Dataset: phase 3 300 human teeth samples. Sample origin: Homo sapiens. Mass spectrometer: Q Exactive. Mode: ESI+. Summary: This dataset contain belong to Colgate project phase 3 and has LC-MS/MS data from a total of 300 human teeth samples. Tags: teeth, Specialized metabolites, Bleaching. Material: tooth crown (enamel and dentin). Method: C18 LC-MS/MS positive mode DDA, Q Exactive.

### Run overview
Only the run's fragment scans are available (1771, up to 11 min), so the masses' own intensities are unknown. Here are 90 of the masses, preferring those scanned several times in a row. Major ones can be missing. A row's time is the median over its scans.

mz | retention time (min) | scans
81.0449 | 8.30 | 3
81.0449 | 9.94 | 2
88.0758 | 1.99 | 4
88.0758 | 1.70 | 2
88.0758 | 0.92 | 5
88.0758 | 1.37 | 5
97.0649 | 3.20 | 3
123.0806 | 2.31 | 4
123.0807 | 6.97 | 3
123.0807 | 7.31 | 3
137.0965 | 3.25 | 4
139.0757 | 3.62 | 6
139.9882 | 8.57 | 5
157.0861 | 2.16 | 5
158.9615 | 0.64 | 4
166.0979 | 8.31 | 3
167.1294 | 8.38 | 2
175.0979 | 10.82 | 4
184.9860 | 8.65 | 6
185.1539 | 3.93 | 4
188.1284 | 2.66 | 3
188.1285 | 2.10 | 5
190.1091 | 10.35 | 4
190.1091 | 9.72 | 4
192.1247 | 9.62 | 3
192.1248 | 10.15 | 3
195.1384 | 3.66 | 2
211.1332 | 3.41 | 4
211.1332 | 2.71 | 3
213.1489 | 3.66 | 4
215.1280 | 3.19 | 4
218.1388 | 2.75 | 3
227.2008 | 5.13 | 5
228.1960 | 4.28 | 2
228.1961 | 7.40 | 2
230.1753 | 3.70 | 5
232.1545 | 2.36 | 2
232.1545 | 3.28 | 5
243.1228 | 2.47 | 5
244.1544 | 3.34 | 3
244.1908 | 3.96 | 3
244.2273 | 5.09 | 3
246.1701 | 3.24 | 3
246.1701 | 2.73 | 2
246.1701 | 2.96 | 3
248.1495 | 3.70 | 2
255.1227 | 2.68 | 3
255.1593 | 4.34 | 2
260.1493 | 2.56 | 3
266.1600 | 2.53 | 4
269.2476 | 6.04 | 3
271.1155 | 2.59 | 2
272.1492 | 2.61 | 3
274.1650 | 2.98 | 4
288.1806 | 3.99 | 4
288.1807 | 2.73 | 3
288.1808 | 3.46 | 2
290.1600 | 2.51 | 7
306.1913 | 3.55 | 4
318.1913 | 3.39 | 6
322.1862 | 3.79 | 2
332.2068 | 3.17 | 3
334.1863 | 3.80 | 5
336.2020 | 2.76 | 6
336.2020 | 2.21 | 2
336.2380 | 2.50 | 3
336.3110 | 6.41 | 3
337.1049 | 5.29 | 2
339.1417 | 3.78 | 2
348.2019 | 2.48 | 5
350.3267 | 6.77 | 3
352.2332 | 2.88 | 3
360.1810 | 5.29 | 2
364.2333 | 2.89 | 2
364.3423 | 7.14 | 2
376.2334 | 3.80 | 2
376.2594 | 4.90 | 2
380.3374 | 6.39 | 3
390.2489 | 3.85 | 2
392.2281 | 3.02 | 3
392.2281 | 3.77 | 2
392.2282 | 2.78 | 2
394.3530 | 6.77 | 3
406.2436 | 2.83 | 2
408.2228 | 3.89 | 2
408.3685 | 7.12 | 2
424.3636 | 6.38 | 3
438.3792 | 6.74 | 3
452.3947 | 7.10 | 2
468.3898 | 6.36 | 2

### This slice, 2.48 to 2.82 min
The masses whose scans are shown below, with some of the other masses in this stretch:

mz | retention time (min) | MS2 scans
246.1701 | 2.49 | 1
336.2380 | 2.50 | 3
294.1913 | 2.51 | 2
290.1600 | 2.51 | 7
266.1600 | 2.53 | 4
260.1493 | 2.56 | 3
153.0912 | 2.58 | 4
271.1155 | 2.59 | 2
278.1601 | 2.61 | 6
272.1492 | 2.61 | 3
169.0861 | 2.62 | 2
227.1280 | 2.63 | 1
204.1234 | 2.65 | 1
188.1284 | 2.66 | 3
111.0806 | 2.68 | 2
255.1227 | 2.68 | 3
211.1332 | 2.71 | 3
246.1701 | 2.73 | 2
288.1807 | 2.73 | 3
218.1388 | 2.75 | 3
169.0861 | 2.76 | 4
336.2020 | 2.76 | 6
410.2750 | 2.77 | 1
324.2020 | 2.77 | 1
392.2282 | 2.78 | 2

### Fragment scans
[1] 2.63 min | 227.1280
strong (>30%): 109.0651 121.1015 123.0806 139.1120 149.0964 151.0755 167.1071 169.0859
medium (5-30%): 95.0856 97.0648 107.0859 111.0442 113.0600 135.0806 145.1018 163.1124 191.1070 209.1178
Ion formula C12H19O4+; adduct and structure open.
Fragment ions:
- m/z 209.1178 C12H17O3+ (H2O lost)
- m/z 191.1070 C12H15O2+ (2 H2O lost)
- m/z 169.0859 C9H13O3+ (C3H6O lost)
- m/z 167.1071 C10H15O2+ (C2H4O2 lost)
- m/z 163.1124 C11H15O+ (CH2O2 + H2O lost)
- m/z 151.0755 C9H11O2+ (C3H8O2 lost)
- m/z 149.0964 C10H13O+ (C2H6O3 lost)
- m/z 145.1018 C11H13+
- m/z 139.1120 C9H15O+ (C3H4O3 lost)
- m/z 135.0806 C9H11O+ (C3H8O3 lost)
- m/z 121.1015 C9H13+ (C3H6O4 lost)
- m/z 113.0600 C6H9O2+ (C6H10O2 lost)
- m/z 111.0442 C6H7O2+ (C6H12O2 lost)
- m/z 109.0651 C7H9O+ (C5H10O3 lost)
- m/z 107.0859 C8H11+ (C4H8O4 lost)
- m/z 97.0648 C6H9O+ (C6H10O3 lost)
- m/z 95.0856 C7H11+ (C5H8O4 lost)

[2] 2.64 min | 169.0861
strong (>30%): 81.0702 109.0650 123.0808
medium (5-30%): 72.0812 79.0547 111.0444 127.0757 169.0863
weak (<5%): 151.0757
Ion formula C9H13O3+; adduct and structure open.
Fragment ions:
- m/z 169.0863 C9H13O3+ precursor
- m/z 151.0757 C9H11O2+ (H2O lost)
- m/z 127.0757 C7H11O2+ (C2H2O lost)
- m/z 111.0444 C6H7O2+ (C3H6O lost)
- m/z 109.0650 C7H9O+ (C2H4O2 lost)
- m/z 81.0702 C6H9+ (C3H4O3 lost)
- m/z 79.0547 C6H7+ (C3H6O3 lost)

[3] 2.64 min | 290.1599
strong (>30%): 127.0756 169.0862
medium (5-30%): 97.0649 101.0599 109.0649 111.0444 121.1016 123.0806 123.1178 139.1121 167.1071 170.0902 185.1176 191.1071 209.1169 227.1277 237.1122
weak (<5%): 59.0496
Ion C13H24NO6+, likely [M+NH4]+ of C13H20O6; structure open.
Ranked candidates for C13H20O6 [M+NH4]+:
- 0.05 6,8-dioxotridecanedioic acid, O=C(O)CCCCC(=O)CC(=O)CCCCC(=O)O
- 0.03 CCC1CC(=O)OC(C)CC(=O)OC(C)CC(=O)O1
- 0.03 CC(C)(CC(=O)CC(=O)CC(C)(C)C(=O)O)C(=O)O (in silico)
- 0.89 not listed
Fragment ions:
- m/z 237.1122 C13H17O4+ (2 H2O + NH3 lost)
- m/z 227.1277 C12H19O4+ (CH5NO2 lost)
- m/z 209.1169 C12H17O3+
- m/z 191.1071 C12H15O2+
- m/z 185.1176 C10H17O3+ (C3H7NO3 lost)
- m/z 169.0862 C9H13O3+ (C4H11NO3 lost)
- m/z 167.1071 C10H15O2+ (C3H9NO4 lost)
- m/z 139.1121 C9H15O+ (C4H9NO5 lost)
- m/z 127.0756 C7H11O2+ (C6H13NO4 lost)
- m/z 123.1178 C9H15+ (C4H9NO6 lost)
- m/z 121.1016 C9H13+ (C4H11NO6 lost)
- m/z 111.0444 C6H7O2+ (C7H17NO4 lost)
- m/z 109.0649 C7H9O+ (C6H15NO5 lost)
- m/z 101.0599 C5H9O2+ (C8H15NO4 lost)
- m/z 97.0649 C6H9O+ (C7H15NO5 lost)
- m/z 59.0496 C3H7O+

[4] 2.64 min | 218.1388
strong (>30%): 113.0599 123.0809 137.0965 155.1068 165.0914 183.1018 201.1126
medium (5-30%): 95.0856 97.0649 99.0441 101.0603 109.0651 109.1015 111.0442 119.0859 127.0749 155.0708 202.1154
Ion formula C10H20NO4+; adduct and structure open.
Fragment ions:
- m/z 201.1126 C10H17O4+ (NH3 lost)
- m/z 183.1018 C10H15O3+ (H2O + NH3 lost)
- m/z 165.0914 C10H13O2+ (2 H2O + NH3 lost)
- m/z 155.1068 C9H15O2+ (CH5NO2 lost)
- m/z 155.0708 C8H11O3+
- m/z 137.0965 C9H13O+
- m/z 127.0749 C7H11O2+ (C3H9NO2 lost)
- m/z 119.0859 C9H11+
- m/z 113.0599 C6H9O2+ (C4H11NO2 lost)
- m/z 111.0442 C6H7O2+
- m/z 109.1015 C8H13+ (C2H7NO4 lost)
- m/z 109.0651 C7H9O+
- m/z 101.0603 C5H9O2+ (C5H11NO2 lost)
- m/z 99.0441 C5H7O2+ (C5H13NO2 lost)
- m/z 97.0649 C6H9O+ (C4H11NO3 lost)
- m/z 95.0856 C7H11+ (C3H9NO4 lost)

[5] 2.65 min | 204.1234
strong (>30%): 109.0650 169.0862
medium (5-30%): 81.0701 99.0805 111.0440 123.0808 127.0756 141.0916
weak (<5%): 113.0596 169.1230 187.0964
Ion formula C9H18NO4+; adduct and structure open. Class: Lactones.
Fragment ions:
- m/z 187.0964 C9H15O4+ (NH3 lost)
- m/z 169.0862 C9H13O3+ (H2O + NH3 lost)
- m/z 141.0916 C8H13O2+ (CH5NO2 lost)
- m/z 127.0756 C7H11O2+ (C2H7NO2 lost)
- m/z 113.0596 C6H9O2+ (C3H9NO2 lost)
- m/z 111.0440 C6H7O2+
- m/z 109.0650 C7H9O+
- m/z 99.0805 C6H11O+ (C3H7NO3 lost)
- m/z 81.0701 C6H9+ (C3H9NO4 lost)

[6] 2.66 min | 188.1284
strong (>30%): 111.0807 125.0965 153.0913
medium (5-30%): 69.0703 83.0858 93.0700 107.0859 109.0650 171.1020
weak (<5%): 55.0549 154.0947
Ion formula C9H18NO3+; adduct and structure open. Class: Lactones.
Fragment ions:
- m/z 171.1020 C9H15O3+ (NH3 lost)
- m/z 153.0913 C9H13O2+ (H2O + NH3 lost)
- m/z 125.0965 C8H13O+ (CH5NO2 lost)
- m/z 111.0807 C7H11O+ (C2H7NO2 lost)
- m/z 109.0650 C7H9O+
- m/z 107.0859 C8H11+
- m/z 93.0700 C7H9+
- m/z 83.0858 C6H11+ (C3H7NO3 lost)
- m/z 69.0703 C5H9+ (C4H9NO3 lost)
- m/z 55.0549 C4H7+ (C5H11NO3 lost)

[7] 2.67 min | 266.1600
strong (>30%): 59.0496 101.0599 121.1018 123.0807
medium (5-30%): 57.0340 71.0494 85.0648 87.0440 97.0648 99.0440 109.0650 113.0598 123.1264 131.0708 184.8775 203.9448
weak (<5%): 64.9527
Ion formula C11H24NO6+; adduct and structure open.
Fragment ions:
- m/z 131.0708 C6H11O3+ (C5H13NO3 lost)
- m/z 121.1018 C9H13+
- m/z 113.0598 C6H9O2+
- m/z 109.0650 C7H9O+
- m/z 101.0599 C5H9O2+ (C6H15NO4 lost)
- m/z 99.0440 C5H7O2+
- m/z 97.0648 C6H9O+
- m/z 87.0440 C4H7O2+ (C7H17NO4 lost)
- m/z 85.0648 C5H9O+ (C6H15NO5 lost)
- m/z 71.0494 C4H7O+ (C7H17NO5 lost)
- m/z 59.0496 C3H7O+
- m/z 57.0340 C3H5O+

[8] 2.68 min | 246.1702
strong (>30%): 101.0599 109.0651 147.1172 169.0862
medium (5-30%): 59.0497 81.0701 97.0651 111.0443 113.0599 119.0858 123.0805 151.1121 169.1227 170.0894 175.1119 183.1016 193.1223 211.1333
Ion C12H24NO4+, likely [M+NH4]+ of C12H20O4; structure open.
Fragment ions:
- m/z 211.1333 C12H19O3+ (H2O + NH3 lost)
- m/z 193.1223 C12H17O2+ (2 H2O + NH3 lost)
- m/z 183.1016 C10H15O3+
- m/z 175.1119 C12H15O+
- m/z 169.1227 C10H17O2+ (C2H7NO2 lost)
- m/z 169.0862 C9H13O3+
- m/z 151.1121 C10H15O+
- m/z 147.1172 C11H15+
- m/z 119.0858 C9H11+
- m/z 113.0599 C6H9O2+ (C6H15NO2 lost)
- m/z 111.0443 C6H7O2+
- m/z 109.0651 C7H9O+
- m/z 101.0599 C5H9O2+ (C7H15NO2 lost)
- m/z 97.0651 C6H9O+ (C6H15NO3 lost)
- m/z 81.0701 C6H9+ (C6H15NO4 lost)
- m/z 59.0497 C3H7O+ (C9H17NO3 lost)

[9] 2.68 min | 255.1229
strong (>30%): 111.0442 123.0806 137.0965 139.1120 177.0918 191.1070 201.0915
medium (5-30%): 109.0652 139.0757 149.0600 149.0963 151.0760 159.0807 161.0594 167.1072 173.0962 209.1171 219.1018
Ion formula C13H19O5+; adduct and structure open.
Fragment ions:
- m/z 219.1018 C13H15O3+ (2 H2O lost)
- m/z 209.1171 C12H17O3+ (CH2O2 lost)
- m/z 201.0915 C13H13O2+ (3 H2O lost)
- m/z 191.1070 C12H15O2+ (CH2O2 + H2O lost)
- m/z 177.0918 C11H13O2+ (C2H6O3 lost)
- m/z 173.0962 C12H13O+
- m/z 167.1072 C10H15O2+ (C3H4O3 lost)
- m/z 161.0594 C10H9O2+
- m/z 159.0807 C11H11O+
- m/z 151.0760 C9H11O2+ (C4H8O3 lost)
- m/z 149.0963 C10H13O+ (C3H6O4 lost)
- m/z 149.0600 C9H9O2+ (C4H10O3 lost)
- m/z 139.1120 C9H15O+ (C4H4O4 lost)
- m/z 139.0757 C8H11O2+ (C5H8O3 lost)
- m/z 137.0965 C9H13O+ (C4H6O4 lost)
- m/z 111.0442 C6H7O2+ (C7H12O3 lost)
- m/z 109.0652 C7H9O+ (C6H10O4 lost)

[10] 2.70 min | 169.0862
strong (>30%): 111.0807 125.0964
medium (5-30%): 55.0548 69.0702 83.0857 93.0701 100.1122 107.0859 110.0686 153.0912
Ion formula C9H13O3+; adduct and structure open.
Fragment ions:
- m/z 125.0964 C8H13O+ (CO2 lost)
- m/z 111.0807 C7H11O+ (C2H2O2 lost)
- m/z 107.0859 C8H11+ (CH2O3 lost)
- m/z 93.0701 C7H9+ (C2H4O3 lost)
- m/z 83.0857 C6H11+ (C3H2O3 lost)
- m/z 69.0702 C5H9+ (C4H4O3 lost)
- m/z 55.0548 C4H7+ (C5H6O3 lost)

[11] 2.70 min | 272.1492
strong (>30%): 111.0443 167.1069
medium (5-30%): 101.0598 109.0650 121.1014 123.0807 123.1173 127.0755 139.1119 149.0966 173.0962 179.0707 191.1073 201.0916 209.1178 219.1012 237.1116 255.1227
Ion C13H22NO5+, likely [M+NH4]+ of C13H18O5; structure open.
Fragment ions:
- m/z 255.1227 C13H19O5+ (NH3 lost)
- m/z 237.1116 C13H17O4+ (H2O + NH3 lost)
- m/z 219.1012 C13H15O3+ (2 H2O + NH3 lost)
- m/z 209.1178 C12H17O3+ (CH5NO2 lost)
- m/z 201.0916 C13H13O2+
- m/z 191.1073 C12H15O2+
- m/z 179.0707 C10H11O3+
- m/z 173.0962 C12H13O+
- m/z 167.1069 C10H15O2+ (C3H7NO3 lost)
- m/z 149.0966 C10H13O+ (C3H9NO4 lost)
- m/z 139.1119 C9H15O+ (C4H7NO4 lost)
- m/z 127.0755 C7H11O2+ (C6H11NO3 lost)
- m/z 123.1173 C9H15+ (C4H7NO5 lost)
- m/z 121.1014 C9H13+ (C4H9NO5 lost)
- m/z 111.0443 C6H7O2+ (C7H15NO3 lost)
- m/z 109.0650 C7H9O+ (C6H13NO4 lost)
- m/z 101.0598 C5H9O2+ (C8H13NO3 lost)

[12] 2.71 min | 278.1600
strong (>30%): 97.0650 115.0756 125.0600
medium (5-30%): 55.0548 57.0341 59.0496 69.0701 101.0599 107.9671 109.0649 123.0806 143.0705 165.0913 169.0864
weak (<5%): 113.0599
Ion C12H24NO6+, likely [M+NH4]+ of C12H20O6; structure open.
Fragment ions:
- m/z 169.0864 C9H13O3+
- m/z 165.0913 C10H13O2+
- m/z 143.0705 C7H11O3+ (C5H13NO3 lost)
- m/z 125.0600 C7H9O2+
- m/z 115.0756 C6H11O2+ (C6H13NO4 lost)
- m/z 113.0599 C6H9O2+ (C6H15NO4 lost)
- m/z 109.0649 C7H9O+
- m/z 101.0599 C5H9O2+ (C7H15NO4 lost)
- m/z 97.0650 C6H9O+ (C6H15NO5 lost)
- m/z 69.0701 C5H9+
- m/z 59.0496 C3H7O+
- m/z 57.0341 C3H5O+
- m/z 55.0548 C4H7+

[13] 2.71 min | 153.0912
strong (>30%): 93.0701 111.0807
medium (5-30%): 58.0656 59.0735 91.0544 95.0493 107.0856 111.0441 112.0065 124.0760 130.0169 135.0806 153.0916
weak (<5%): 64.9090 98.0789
Ion formula C9H13O2+; adduct and structure open.
Fragment ions:
- m/z 153.0916 C9H13O2+ precursor
- m/z 135.0806 C9H11O+ (H2O lost)
- m/z 111.0807 C7H11O+ (C2H2O lost)
- m/z 111.0441 C6H7O2+ (C3H6 lost)
- m/z 107.0856 C8H11+ (CH2O2 lost)
- m/z 95.0493 C6H7O+ (C3H6O lost)
- m/z 93.0701 C7H9+ (C2H4O2 lost)
- m/z 91.0544 C7H7+ (C2H6O2 lost)

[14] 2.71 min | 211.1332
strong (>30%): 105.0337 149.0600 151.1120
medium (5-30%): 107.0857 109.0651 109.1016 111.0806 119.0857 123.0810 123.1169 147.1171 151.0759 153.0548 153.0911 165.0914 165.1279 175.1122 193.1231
Appears at about the same time as scan 8, and together they fit one molecule, C12H20O4, as [M+NH4]+ there and [M+H-H2O]+ here. The ion is then C12H19O3+.
Fragment ions:
- m/z 193.1231 C12H17O2+ (H2O lost)
- m/z 175.1122 C12H15O+ (2 H2O lost)
- m/z 165.1279 C11H17O+ (CH2O2 lost)
- m/z 165.0914 C10H13O2+ (C2H6O lost)
- m/z 153.0911 C9H13O2+ (C3H6O lost)
- m/z 153.0548 C8H9O3+ (C4H10 lost)
- m/z 151.1120 C10H15O+ (C2H4O2 lost)
- m/z 151.0759 C9H11O2+ (C3H8O lost)
- m/z 149.0600 C9H9O2+
- m/z 147.1171 C11H15+ (CH2O2 + H2O lost)
- m/z 123.1169 C9H15+ (C3H4O3 lost)
- m/z 119.0857 C9H11+ (C3H8O3 lost)
- m/z 111.0806 C7H11O+ (C5H8O2 lost)
- m/z 109.1016 C8H13+ (C4H6O3 lost)
- m/z 109.0651 C7H9O+ (C5H10O2 lost)
- m/z 107.0857 C8H11+ (C4H8O3 lost)
- m/z 105.0337 C7H5O+

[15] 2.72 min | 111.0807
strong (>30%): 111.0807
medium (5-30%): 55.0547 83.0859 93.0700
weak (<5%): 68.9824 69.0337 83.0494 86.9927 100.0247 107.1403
Ion formula C7H11O+; adduct and structure open.
Fragment ions:
- m/z 111.0807 C7H11O+ precursor
- m/z 93.0700 C7H9+ (H2O lost)
- m/z 83.0859 C6H11+ (CO lost)
- m/z 83.0494 C5H7O+ (C2H4 lost)
- m/z 69.0337 C4H5O+ (C3H6 lost)
- m/z 55.0547 C4H7+ (C3H4O lost)

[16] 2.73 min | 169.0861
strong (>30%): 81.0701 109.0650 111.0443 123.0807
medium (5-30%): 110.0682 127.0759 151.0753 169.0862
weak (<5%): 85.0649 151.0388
Ion formula C9H13O3+; adduct and structure open.
Fragment ions:
- m/z 169.0862 C9H13O3+ precursor
- m/z 151.0753 C9H11O2+ (H2O lost)
- m/z 127.0759 C7H11O2+ (C2H2O lost)
- m/z 111.0443 C6H7O2+ (C3H6O lost)
- m/z 109.0650 C7H9O+ (C2H4O2 lost)
- m/z 85.0649 C5H9O+ (C4H4O2 lost)
- m/z 81.0701 C6H9+ (C3H4O3 lost)

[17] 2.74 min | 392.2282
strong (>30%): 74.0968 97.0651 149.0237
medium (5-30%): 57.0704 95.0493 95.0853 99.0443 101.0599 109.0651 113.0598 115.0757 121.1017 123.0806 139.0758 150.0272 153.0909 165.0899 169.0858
Ion formula C18H34NO8+; adduct and structure open.
Fragment ions:
- m/z 169.0858 C9H13O3+
- m/z 153.0909 C9H13O2+
- m/z 149.0237 C8H5O3+
- m/z 139.0758 C8H11O2+
- m/z 121.1017 C9H13+
- m/z 115.0757 C6H11O2+
- m/z 113.0598 C6H9O2+
- m/z 109.0651 C7H9O+
- m/z 101.0599 C5H9O2+
- m/z 99.0443 C5H7O2+
- m/z 97.0651 C6H9O+
- m/z 95.0853 C7H11+
- m/z 95.0493 C6H7O+
- m/z 57.0704 C4H9+

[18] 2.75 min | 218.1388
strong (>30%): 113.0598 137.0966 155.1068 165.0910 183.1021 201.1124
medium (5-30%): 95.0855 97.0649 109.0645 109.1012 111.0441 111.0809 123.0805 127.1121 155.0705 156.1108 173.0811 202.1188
Ion formula C10H20NO4+; adduct and structure open.
Fragment ions:
- m/z 201.1124 C10H17O4+ (NH3 lost)
- m/z 183.1021 C10H15O3+ (H2O + NH3 lost)
- m/z 173.0811 C8H13O4+ (C2H7N lost)
- m/z 165.0910 C10H13O2+ (2 H2O + NH3 lost)
- m/z 155.1068 C9H15O2+ (CH5NO2 lost)
- m/z 155.0705 C8H11O3+
- m/z 137.0966 C9H13O+
- m/z 127.1121 C8H15O+ (C2H5NO3 lost)
- m/z 113.0598 C6H9O2+ (C4H11NO2 lost)
- m/z 111.0809 C7H11O+ (C3H9NO3 lost)
- m/z 111.0441 C6H7O2+
- m/z 109.1012 C8H13+ (C2H7NO4 lost)
- m/z 109.0645 C7H9O+
- m/z 97.0649 C6H9O+ (C4H11NO3 lost)
- m/z 95.0855 C7H11+ (C3H9NO4 lost)

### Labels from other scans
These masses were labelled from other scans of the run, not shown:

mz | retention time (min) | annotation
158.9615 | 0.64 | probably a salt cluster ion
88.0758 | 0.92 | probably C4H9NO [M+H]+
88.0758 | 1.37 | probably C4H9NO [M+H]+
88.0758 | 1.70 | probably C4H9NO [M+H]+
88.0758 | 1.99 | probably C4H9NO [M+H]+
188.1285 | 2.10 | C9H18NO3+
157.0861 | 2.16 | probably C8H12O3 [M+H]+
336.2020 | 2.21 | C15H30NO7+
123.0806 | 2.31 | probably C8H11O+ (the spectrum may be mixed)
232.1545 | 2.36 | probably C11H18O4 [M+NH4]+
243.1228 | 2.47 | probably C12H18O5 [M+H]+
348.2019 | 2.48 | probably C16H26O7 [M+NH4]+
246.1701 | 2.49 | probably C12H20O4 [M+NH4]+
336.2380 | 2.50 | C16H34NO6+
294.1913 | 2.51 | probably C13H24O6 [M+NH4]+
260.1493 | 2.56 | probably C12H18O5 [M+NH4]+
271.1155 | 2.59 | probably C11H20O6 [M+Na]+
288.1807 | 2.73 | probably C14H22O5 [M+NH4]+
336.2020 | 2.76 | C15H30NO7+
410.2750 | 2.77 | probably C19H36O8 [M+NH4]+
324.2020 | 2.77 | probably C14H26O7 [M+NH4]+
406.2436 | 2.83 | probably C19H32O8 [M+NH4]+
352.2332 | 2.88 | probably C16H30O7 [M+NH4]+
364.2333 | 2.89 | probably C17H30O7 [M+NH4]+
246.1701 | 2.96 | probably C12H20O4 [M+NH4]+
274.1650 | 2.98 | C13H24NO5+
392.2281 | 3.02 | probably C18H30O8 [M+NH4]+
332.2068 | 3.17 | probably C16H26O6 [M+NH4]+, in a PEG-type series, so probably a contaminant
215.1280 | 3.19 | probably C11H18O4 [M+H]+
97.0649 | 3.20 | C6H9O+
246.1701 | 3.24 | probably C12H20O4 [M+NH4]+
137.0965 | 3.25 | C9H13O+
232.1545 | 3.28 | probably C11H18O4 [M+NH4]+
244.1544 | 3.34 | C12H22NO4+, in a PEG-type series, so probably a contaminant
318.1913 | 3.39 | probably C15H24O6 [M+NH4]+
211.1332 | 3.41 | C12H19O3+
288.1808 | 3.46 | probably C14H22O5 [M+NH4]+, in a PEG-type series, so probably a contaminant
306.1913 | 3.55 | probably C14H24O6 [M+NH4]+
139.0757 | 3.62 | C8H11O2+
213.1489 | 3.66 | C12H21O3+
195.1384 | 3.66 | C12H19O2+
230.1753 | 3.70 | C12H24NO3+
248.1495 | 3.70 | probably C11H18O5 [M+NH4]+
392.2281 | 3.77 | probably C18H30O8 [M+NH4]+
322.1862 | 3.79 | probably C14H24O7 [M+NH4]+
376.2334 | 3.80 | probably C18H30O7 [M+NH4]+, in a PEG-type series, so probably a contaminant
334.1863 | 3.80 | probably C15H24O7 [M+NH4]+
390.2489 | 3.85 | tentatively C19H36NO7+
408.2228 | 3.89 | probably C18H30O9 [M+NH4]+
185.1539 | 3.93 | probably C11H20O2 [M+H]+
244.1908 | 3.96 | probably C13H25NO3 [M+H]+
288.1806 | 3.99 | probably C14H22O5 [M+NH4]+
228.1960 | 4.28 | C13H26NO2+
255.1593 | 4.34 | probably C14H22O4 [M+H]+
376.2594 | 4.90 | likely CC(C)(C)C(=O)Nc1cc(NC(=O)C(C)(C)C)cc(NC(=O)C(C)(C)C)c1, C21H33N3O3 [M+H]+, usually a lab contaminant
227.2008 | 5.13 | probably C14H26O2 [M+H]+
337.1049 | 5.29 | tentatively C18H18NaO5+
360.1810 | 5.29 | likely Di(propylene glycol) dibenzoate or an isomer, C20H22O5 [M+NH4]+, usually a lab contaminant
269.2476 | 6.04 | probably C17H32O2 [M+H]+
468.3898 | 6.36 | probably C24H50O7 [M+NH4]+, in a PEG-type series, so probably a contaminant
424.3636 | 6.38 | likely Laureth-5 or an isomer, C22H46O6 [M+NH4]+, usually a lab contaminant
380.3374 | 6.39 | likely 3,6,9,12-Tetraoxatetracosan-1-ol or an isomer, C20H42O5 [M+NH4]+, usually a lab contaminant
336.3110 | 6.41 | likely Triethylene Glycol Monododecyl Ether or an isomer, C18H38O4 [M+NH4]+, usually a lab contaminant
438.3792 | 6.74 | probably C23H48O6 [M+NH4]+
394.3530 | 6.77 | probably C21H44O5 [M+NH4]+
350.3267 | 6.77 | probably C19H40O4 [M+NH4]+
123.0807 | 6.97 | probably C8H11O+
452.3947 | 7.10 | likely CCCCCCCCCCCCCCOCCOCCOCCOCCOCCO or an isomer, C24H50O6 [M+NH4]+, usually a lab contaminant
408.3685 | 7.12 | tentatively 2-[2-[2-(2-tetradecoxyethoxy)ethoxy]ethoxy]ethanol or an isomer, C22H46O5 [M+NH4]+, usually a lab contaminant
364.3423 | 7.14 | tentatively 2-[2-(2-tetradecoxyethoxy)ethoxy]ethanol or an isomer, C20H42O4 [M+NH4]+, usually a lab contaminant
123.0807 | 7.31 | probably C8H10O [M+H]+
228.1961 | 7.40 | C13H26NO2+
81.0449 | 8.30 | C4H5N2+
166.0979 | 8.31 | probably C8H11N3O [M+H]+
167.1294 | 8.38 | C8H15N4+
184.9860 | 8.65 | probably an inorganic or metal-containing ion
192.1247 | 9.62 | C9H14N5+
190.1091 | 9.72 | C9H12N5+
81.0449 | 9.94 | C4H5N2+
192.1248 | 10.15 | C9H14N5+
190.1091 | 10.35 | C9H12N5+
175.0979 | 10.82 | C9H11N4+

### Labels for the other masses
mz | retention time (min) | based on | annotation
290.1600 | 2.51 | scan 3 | probably C13H20O6 [M+NH4]+
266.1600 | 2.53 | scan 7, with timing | probably [M+NH4]+ of the molecule that gives 271.1155 (C11H20O6)
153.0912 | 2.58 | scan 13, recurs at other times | C9H13O2+ (perhaps background, or a peak's tail)
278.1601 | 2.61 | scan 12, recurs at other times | probably C12H20O6 [M+NH4]+ (perhaps background, or a peak's tail)
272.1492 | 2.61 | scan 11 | probably C13H18O5 [M+NH4]+
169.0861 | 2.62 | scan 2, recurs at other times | C9H13O3+ (perhaps background, or a peak's tail)
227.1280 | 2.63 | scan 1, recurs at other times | C12H19O4+ (perhaps background, or a peak's tail)
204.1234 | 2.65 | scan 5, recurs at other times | C9H18NO4+ (perhaps background, or a peak's tail)
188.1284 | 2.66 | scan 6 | C9H18NO3+
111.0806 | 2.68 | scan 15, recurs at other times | C7H11O+ (perhaps background, or a peak's tail)
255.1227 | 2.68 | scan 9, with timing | probably [M+H]+ of the molecule that gives 272.1492 (C13H18O5)
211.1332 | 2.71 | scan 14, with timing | probably [M+H-H2O]+ of the molecule that gives 246.1701 (C12H20O4)
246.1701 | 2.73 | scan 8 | probably C12H20O4 [M+NH4]+
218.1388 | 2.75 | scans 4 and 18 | C10H20NO4+
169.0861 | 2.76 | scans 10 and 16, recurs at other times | C9H13O3+ (perhaps background, or a peak's tail)
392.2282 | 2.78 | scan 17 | C18H34NO8+
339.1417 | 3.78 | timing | probably [M+Na]+ of the molecule that gives 334.1863 (C15H24O7)
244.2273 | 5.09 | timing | probably [M+NH4]+ of the molecule that gives 227.2008 (C14H26O2)
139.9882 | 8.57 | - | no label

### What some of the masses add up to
- At 2.59 min, 2 masses probably come from one molecule, C11H20O6: 271.1155 [M+Na]+ and 266.1600 [M+NH4]+.
- At 2.61 min, 2 masses probably come from one molecule, C13H18O5: 272.1492 [M+NH4]+ and 255.1227 [M+H]+.
- At 2.73 min, 2 masses probably come from one molecule, C12H20O4: 246.1701 [M+NH4]+ and 211.1332 [M+H-H2O]+.
- At 3.80 min, 2 masses probably come from one molecule, C15H24O7: 334.1863 [M+NH4]+ and 339.1417 [M+Na]+.
- At 5.13 min, 2 masses probably come from one molecule, C14H26O2: 227.2008 [M+H]+ and 244.2273 [M+NH4]+.